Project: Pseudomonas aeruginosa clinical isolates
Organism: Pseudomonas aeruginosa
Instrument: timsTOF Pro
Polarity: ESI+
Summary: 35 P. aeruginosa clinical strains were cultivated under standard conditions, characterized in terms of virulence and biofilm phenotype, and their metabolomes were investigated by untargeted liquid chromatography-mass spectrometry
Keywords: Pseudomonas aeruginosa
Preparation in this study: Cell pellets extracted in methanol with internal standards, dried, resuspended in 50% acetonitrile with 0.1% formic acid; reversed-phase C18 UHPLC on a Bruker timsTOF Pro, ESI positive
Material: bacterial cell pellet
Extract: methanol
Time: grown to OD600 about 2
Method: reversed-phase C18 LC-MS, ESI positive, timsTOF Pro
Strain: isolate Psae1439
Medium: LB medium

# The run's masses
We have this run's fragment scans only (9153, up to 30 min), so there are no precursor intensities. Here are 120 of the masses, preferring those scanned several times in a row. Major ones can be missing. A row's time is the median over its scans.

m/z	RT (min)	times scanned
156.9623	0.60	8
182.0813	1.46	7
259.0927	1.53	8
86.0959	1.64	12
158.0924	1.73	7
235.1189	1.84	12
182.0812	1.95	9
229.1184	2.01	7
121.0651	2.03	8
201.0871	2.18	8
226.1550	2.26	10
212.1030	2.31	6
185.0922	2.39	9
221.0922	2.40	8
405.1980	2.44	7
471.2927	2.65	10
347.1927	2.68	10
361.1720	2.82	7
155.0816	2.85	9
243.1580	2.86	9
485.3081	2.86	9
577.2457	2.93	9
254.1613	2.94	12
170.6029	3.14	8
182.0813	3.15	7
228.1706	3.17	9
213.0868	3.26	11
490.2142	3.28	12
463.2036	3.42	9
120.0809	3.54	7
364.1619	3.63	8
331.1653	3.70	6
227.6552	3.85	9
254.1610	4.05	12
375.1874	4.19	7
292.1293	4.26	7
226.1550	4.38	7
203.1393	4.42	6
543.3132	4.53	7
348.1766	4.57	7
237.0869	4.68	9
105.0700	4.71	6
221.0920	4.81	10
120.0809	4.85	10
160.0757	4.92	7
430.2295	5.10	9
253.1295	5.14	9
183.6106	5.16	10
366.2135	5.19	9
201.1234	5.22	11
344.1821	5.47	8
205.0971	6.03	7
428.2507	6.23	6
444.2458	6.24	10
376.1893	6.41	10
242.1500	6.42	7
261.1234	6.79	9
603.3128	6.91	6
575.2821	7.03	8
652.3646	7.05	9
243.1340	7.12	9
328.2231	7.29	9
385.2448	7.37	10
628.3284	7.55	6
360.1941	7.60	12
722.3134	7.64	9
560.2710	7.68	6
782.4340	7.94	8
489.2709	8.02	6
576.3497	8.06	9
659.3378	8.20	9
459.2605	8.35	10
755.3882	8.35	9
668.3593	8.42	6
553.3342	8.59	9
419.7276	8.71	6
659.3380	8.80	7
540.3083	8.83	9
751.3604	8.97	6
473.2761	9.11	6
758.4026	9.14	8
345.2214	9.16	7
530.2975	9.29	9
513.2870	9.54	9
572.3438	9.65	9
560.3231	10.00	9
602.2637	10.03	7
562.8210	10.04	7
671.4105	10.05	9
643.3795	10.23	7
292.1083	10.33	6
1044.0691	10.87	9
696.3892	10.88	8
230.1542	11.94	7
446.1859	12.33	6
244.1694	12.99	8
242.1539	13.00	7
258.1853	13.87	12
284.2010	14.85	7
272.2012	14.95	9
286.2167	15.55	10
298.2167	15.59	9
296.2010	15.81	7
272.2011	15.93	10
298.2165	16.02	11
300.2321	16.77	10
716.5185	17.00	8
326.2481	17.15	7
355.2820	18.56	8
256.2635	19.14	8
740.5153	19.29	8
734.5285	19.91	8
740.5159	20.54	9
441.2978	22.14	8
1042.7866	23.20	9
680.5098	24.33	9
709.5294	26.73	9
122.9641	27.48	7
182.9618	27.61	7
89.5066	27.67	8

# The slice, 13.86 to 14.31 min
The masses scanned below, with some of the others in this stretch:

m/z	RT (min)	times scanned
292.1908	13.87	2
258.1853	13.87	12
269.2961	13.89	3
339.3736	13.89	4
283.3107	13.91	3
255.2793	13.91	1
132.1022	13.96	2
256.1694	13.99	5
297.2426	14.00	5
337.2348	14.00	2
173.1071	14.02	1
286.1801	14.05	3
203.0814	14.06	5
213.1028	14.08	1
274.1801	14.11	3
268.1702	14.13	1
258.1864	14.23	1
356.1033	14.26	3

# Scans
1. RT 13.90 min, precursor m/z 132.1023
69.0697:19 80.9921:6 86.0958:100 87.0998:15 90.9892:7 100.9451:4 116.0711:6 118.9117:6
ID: [M+H]+ of C6H13NO2; a weak lead is Isoleucine, CCC(C)C(N)C(=O)O or something close to it. Estimated probability 0.55. Likely class: Carboxylic acids and derivatives.
Peak formulas, by exact mass:
  116.0711 C5H10NO2+
  86.0958 C5H12N+
  69.0697 C5H9+

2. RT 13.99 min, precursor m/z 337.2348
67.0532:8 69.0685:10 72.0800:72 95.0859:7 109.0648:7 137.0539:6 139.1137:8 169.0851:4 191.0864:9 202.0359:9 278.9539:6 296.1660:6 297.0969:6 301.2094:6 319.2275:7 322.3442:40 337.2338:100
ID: Low-mass fragments fit 109.0648 C7H9O+, 95.0859 C7H11+.

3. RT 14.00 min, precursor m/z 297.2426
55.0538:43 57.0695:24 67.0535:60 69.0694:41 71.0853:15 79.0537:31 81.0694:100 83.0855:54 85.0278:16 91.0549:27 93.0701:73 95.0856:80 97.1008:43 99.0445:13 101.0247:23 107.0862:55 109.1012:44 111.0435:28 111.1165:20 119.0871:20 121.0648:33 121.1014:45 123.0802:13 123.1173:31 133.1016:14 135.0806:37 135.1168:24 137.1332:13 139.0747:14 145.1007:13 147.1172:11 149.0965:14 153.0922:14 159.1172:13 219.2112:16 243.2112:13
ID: A weak lead: FA 18:1;O2, C18H34O4, [M+H-H2O]+. Estimated probability 0.52.
Peak formulas, by exact mass:
  243.2112 C18H27+
  219.2112 C16H27+
  159.1172 C12H15+
  149.0965 C10H13O+
  147.1172 C11H15+
  145.1007 C11H13+
  139.0747 C8H11O2+
  137.1332 C10H17+
  135.1168 C10H15+
  135.0806 C9H11O+
  133.1016 C10H13+
  123.1173 C9H15+
  123.0802 C8H11O+
  121.1014 C9H13+
  121.0648 C8H9O+
  111.1165 C8H15+
  111.0435 C6H7O2+
  109.1012 C8H13+
  107.0862 C8H11+
  99.0445 C5H7O2+
  97.1008 C7H13+
  95.0856 C7H11+
  93.0701 C7H9+
  91.0549 C7H7+
  85.0278 C4H5O2+
  83.0855 C6H11+
  81.0694 C6H9+
  79.0537 C6H7+
  71.0853 C5H11+
  69.0694 C5H9+
  67.0535 C5H7+
  57.0695 C4H9+
  55.0538 C4H7+

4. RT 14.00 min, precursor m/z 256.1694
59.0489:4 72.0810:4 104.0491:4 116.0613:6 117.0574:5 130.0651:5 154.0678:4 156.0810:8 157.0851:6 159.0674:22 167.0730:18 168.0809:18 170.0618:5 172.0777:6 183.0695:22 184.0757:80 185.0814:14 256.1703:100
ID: Candidate ion formulas, none certain: C17H22NO+, score 0.74. If right, neutral C17H21NO, [M+H]+. Under C17H22NO+: assigned product ions: 184.0757 C12H10NO+, 168.0809 C12H10N+, 156.0810 C11H10N+, 130.0651 C9H8N+, 104.0491 C7H6N+, 72.0810 C4H10N+, 59.0489 C3H7O+.

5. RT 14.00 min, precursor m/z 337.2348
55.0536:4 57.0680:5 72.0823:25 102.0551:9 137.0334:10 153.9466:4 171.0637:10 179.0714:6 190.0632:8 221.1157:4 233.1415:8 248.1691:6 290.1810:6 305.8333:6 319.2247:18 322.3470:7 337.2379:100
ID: Losses from the precursor: H2O to 319.2247. Low-mass fragments fit 102.0551 C4H8NO2+, 55.0536 C4H7+.

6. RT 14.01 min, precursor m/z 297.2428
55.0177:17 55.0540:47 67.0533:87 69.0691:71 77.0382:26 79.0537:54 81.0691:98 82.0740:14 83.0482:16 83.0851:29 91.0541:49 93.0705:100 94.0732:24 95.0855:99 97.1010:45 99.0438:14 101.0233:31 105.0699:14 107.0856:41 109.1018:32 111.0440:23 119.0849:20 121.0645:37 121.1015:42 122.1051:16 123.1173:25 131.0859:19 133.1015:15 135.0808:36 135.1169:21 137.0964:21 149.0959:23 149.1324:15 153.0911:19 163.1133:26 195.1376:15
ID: A weak lead: FA 18:1;O2, C18H34O4, [M+H-H2O]+. Estimated probability 0.50.
Peak formulas, by exact mass:
  195.1376 C12H19O2+
  153.0911 C9H13O2+
  149.1324 C11H17+
  149.0959 C10H13O+
  137.0964 C9H13O+
  135.1169 C10H15+
  135.0808 C9H11O+
  133.1015 C10H13+
  131.0859 C10H11+
  123.1173 C9H15+
  121.1015 C9H13+
  121.0645 C8H9O+
  119.0849 C9H11+
  111.0440 C6H7O2+
  109.1018 C8H13+
  107.0856 C8H11+
  105.0699 C8H9+
  101.0233 C4H5O3+
  99.0438 C5H7O2+
  97.1010 C7H13+
  95.0855 C7H11+
  93.0705 C7H9+
  91.0541 C7H7+
  83.0851 C6H11+
  83.0482 C5H7O+
  81.0691 C6H9+
  79.0537 C6H7+
  77.0382 C6H5+
  69.0691 C5H9+
  67.0533 C5H7+
  55.0540 C4H7+
  55.0177 C3H3O+

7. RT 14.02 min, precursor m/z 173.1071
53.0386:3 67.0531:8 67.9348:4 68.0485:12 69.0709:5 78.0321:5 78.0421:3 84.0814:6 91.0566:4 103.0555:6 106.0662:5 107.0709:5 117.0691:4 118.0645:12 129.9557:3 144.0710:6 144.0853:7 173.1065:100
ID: Ion formula C11H13N2+; adduct and structure open. This scan alone may not settle the call.

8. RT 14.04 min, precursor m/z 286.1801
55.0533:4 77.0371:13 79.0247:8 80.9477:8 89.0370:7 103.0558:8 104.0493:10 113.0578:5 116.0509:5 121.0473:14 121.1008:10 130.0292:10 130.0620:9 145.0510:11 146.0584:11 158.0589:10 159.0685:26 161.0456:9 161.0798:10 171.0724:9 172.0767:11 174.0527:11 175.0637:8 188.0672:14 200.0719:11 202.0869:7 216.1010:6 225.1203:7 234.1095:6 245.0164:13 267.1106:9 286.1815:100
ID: C18H24NO2+; most likely C18H23NO2 as [M+H]+. No structure assigned.

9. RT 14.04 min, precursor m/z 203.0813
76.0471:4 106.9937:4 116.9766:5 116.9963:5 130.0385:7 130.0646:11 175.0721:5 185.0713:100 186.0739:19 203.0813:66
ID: [M+H]+ of C11H10N2O2, probably Vasicinone, O=c1c2ccccc2nc2n1CCC2O. Estimated probability 0.83. Likely class: Diazanaphthalenes. This scan alone may not settle the call.
Peak formulas, by exact mass:
  203.0813 precursor
  185.0713 C11H9N2O+
  130.0646 C9H8N+
Candidates for C11H10N2O2 [M+H]+, with the chance of each:
  0.83 Vasicinone, O=c1c2ccccc2nc2n1CCC2O
  0.17 not listed

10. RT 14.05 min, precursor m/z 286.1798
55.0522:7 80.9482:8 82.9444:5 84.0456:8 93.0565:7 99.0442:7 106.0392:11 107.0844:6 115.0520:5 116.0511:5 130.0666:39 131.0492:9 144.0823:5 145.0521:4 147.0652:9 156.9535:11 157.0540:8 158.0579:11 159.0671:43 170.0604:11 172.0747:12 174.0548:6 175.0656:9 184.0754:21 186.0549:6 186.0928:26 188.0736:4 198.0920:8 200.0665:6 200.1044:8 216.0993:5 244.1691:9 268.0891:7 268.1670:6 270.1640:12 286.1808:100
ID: Losses from the precursor: C2H2O to 244.1691. Low-mass fragments fit 99.0442 C5H7O2+.

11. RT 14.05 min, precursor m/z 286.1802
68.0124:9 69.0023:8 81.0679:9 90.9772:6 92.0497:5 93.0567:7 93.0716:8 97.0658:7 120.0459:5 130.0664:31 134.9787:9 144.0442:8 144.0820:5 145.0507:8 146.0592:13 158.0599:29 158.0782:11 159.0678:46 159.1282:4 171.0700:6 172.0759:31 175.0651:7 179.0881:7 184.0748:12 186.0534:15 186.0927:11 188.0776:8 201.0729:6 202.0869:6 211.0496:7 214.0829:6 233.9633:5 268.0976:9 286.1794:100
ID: C18H24NO2+; most likely C18H23NO2 as [M+H]+. No structure assigned.

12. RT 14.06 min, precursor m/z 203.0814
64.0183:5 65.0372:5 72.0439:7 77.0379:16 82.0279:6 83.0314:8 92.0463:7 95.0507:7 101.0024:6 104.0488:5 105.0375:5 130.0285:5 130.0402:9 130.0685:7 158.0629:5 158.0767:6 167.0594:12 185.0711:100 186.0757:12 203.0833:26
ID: [M+H]+ of C11H10N2O2, probably Vasicinone, O=c1c2ccccc2nc2n1CCC2O. Estimated probability 0.83. Likely class: Diazanaphthalenes. This scan alone may not settle the call.
Peak formulas, by exact mass:
  203.0833 precursor
  185.0711 C11H9N2O+
  104.0488 C7H6N+
  82.0279 C4H4NO+
  77.0379 C6H5+ phenyl
  72.0439 C3H6NO+
  64.0183 C4H2N+
Candidates for C11H10N2O2 [M+H]+, with the chance of each:
  0.83 Vasicinone, O=c1c2ccccc2nc2n1CCC2O
  0.17 not listed

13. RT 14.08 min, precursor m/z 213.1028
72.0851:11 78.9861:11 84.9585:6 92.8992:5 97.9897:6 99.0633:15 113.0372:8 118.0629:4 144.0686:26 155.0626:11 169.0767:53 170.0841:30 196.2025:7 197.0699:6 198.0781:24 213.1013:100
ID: [M+H]+ of C13H12N2O; a weak lead is Harmine, COc1ccc2c(c1)[nH]c1c(C)nccc12 or something close to it. This scan alone may not settle the call. Estimated probability 0.59.
Peak formulas, by exact mass:
  213.1013 precursor
  198.0781 C12H10N2O+•
  170.0841 C11H10N2+•
  169.0767 C11H9N2+
  144.0686 C9H8N2+•
Candidates for C13H12N2O [M+H]+, with the chance of each:
  0.39 Harmine, COc1ccc2c(c1)[nH]c1c(C)nccc12
  0.10 6-Methoxyharman, COc1ccc2[nH]c3c(C)nccc3c2c1
  0.03 7-methoxy-1-methyl-2H-pyrido[3,4-b]indole, COc1ccc2c3cc[nH]c(C)c-3nc2c1
  0.48 not listed

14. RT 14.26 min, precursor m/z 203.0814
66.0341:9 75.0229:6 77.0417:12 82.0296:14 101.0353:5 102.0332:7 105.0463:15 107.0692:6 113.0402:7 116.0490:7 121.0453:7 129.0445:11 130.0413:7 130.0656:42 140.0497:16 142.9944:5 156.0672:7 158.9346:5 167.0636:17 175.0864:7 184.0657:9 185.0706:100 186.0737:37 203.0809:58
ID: Tentatively Vasicinone, O=c1c2ccccc2nc2n1CCC2O (C11H10N2O2, [M+H]+). Estimated probability 0.63. Likely class: Diazanaphthalenes.
Peak formulas, by exact mass:
  203.0809 precursor
  185.0706 C11H9N2O+
  175.0864 C10H11N2O+
  140.0497 C10H6N+
  130.0656 C9H8N+
  129.0445 C8H5N2+
  116.0490 C8H6N+
  102.0332 C7H4N+
  101.0353 C3H5N2O2+
  82.0296 C4H4NO+
  66.0341 C4H4N+
Candidates for C11H10N2O2 [M+H]+, with the chance of each:
  0.63 Vasicinone, O=c1c2ccccc2nc2n1CCC2O
  0.37 not listed

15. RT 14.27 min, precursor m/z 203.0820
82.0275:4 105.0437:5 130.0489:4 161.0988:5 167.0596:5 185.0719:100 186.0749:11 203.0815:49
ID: [M+H]+ of C11H10N2O2, probably Vasicinone, O=c1c2ccccc2nc2n1CCC2O. This scan alone may not settle the call. Estimated probability 0.79.
Peak formulas, by exact mass:
  203.0815 precursor
  185.0719 C11H9N2O+
  167.0596 C11H7N2+
Candidates for C11H10N2O2 [M+H]+, with the chance of each:
  0.79 Vasicinone, O=c1c2ccccc2nc2n1CCC2O
  0.21 not listed

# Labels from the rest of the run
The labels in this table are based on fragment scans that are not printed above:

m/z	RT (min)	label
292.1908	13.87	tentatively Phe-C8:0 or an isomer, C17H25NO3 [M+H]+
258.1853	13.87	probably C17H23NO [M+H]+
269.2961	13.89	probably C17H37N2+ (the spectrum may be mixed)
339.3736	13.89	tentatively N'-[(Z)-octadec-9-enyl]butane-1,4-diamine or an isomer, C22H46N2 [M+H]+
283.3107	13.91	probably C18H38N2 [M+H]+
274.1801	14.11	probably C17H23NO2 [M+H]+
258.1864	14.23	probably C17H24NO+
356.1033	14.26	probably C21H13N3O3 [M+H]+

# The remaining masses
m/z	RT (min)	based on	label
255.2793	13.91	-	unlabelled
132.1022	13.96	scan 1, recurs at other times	tentatively Isoleucine or an isomer, C6H13NO2 [M+H]+ (perhaps background, or a peak's tail)
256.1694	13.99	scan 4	unlabelled
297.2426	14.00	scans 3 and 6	tentatively FA 18:1;O2, C18H34O4 [M+H-H2O]+
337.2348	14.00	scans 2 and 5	unlabelled
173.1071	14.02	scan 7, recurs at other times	probably C11H13N2+ (perhaps background, or a peak's tail)
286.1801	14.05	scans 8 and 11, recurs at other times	probably C18H23NO2 [M+H]+ (perhaps background, or a peak's tail)
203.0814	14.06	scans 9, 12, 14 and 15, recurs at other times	likely Vasicinone, C11H10N2O2 [M+H]+ (perhaps background, or a peak's tail)
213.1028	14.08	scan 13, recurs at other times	tentatively Harmine or an isomer, C13H12N2O [M+H]+ (perhaps background, or a peak's tail)
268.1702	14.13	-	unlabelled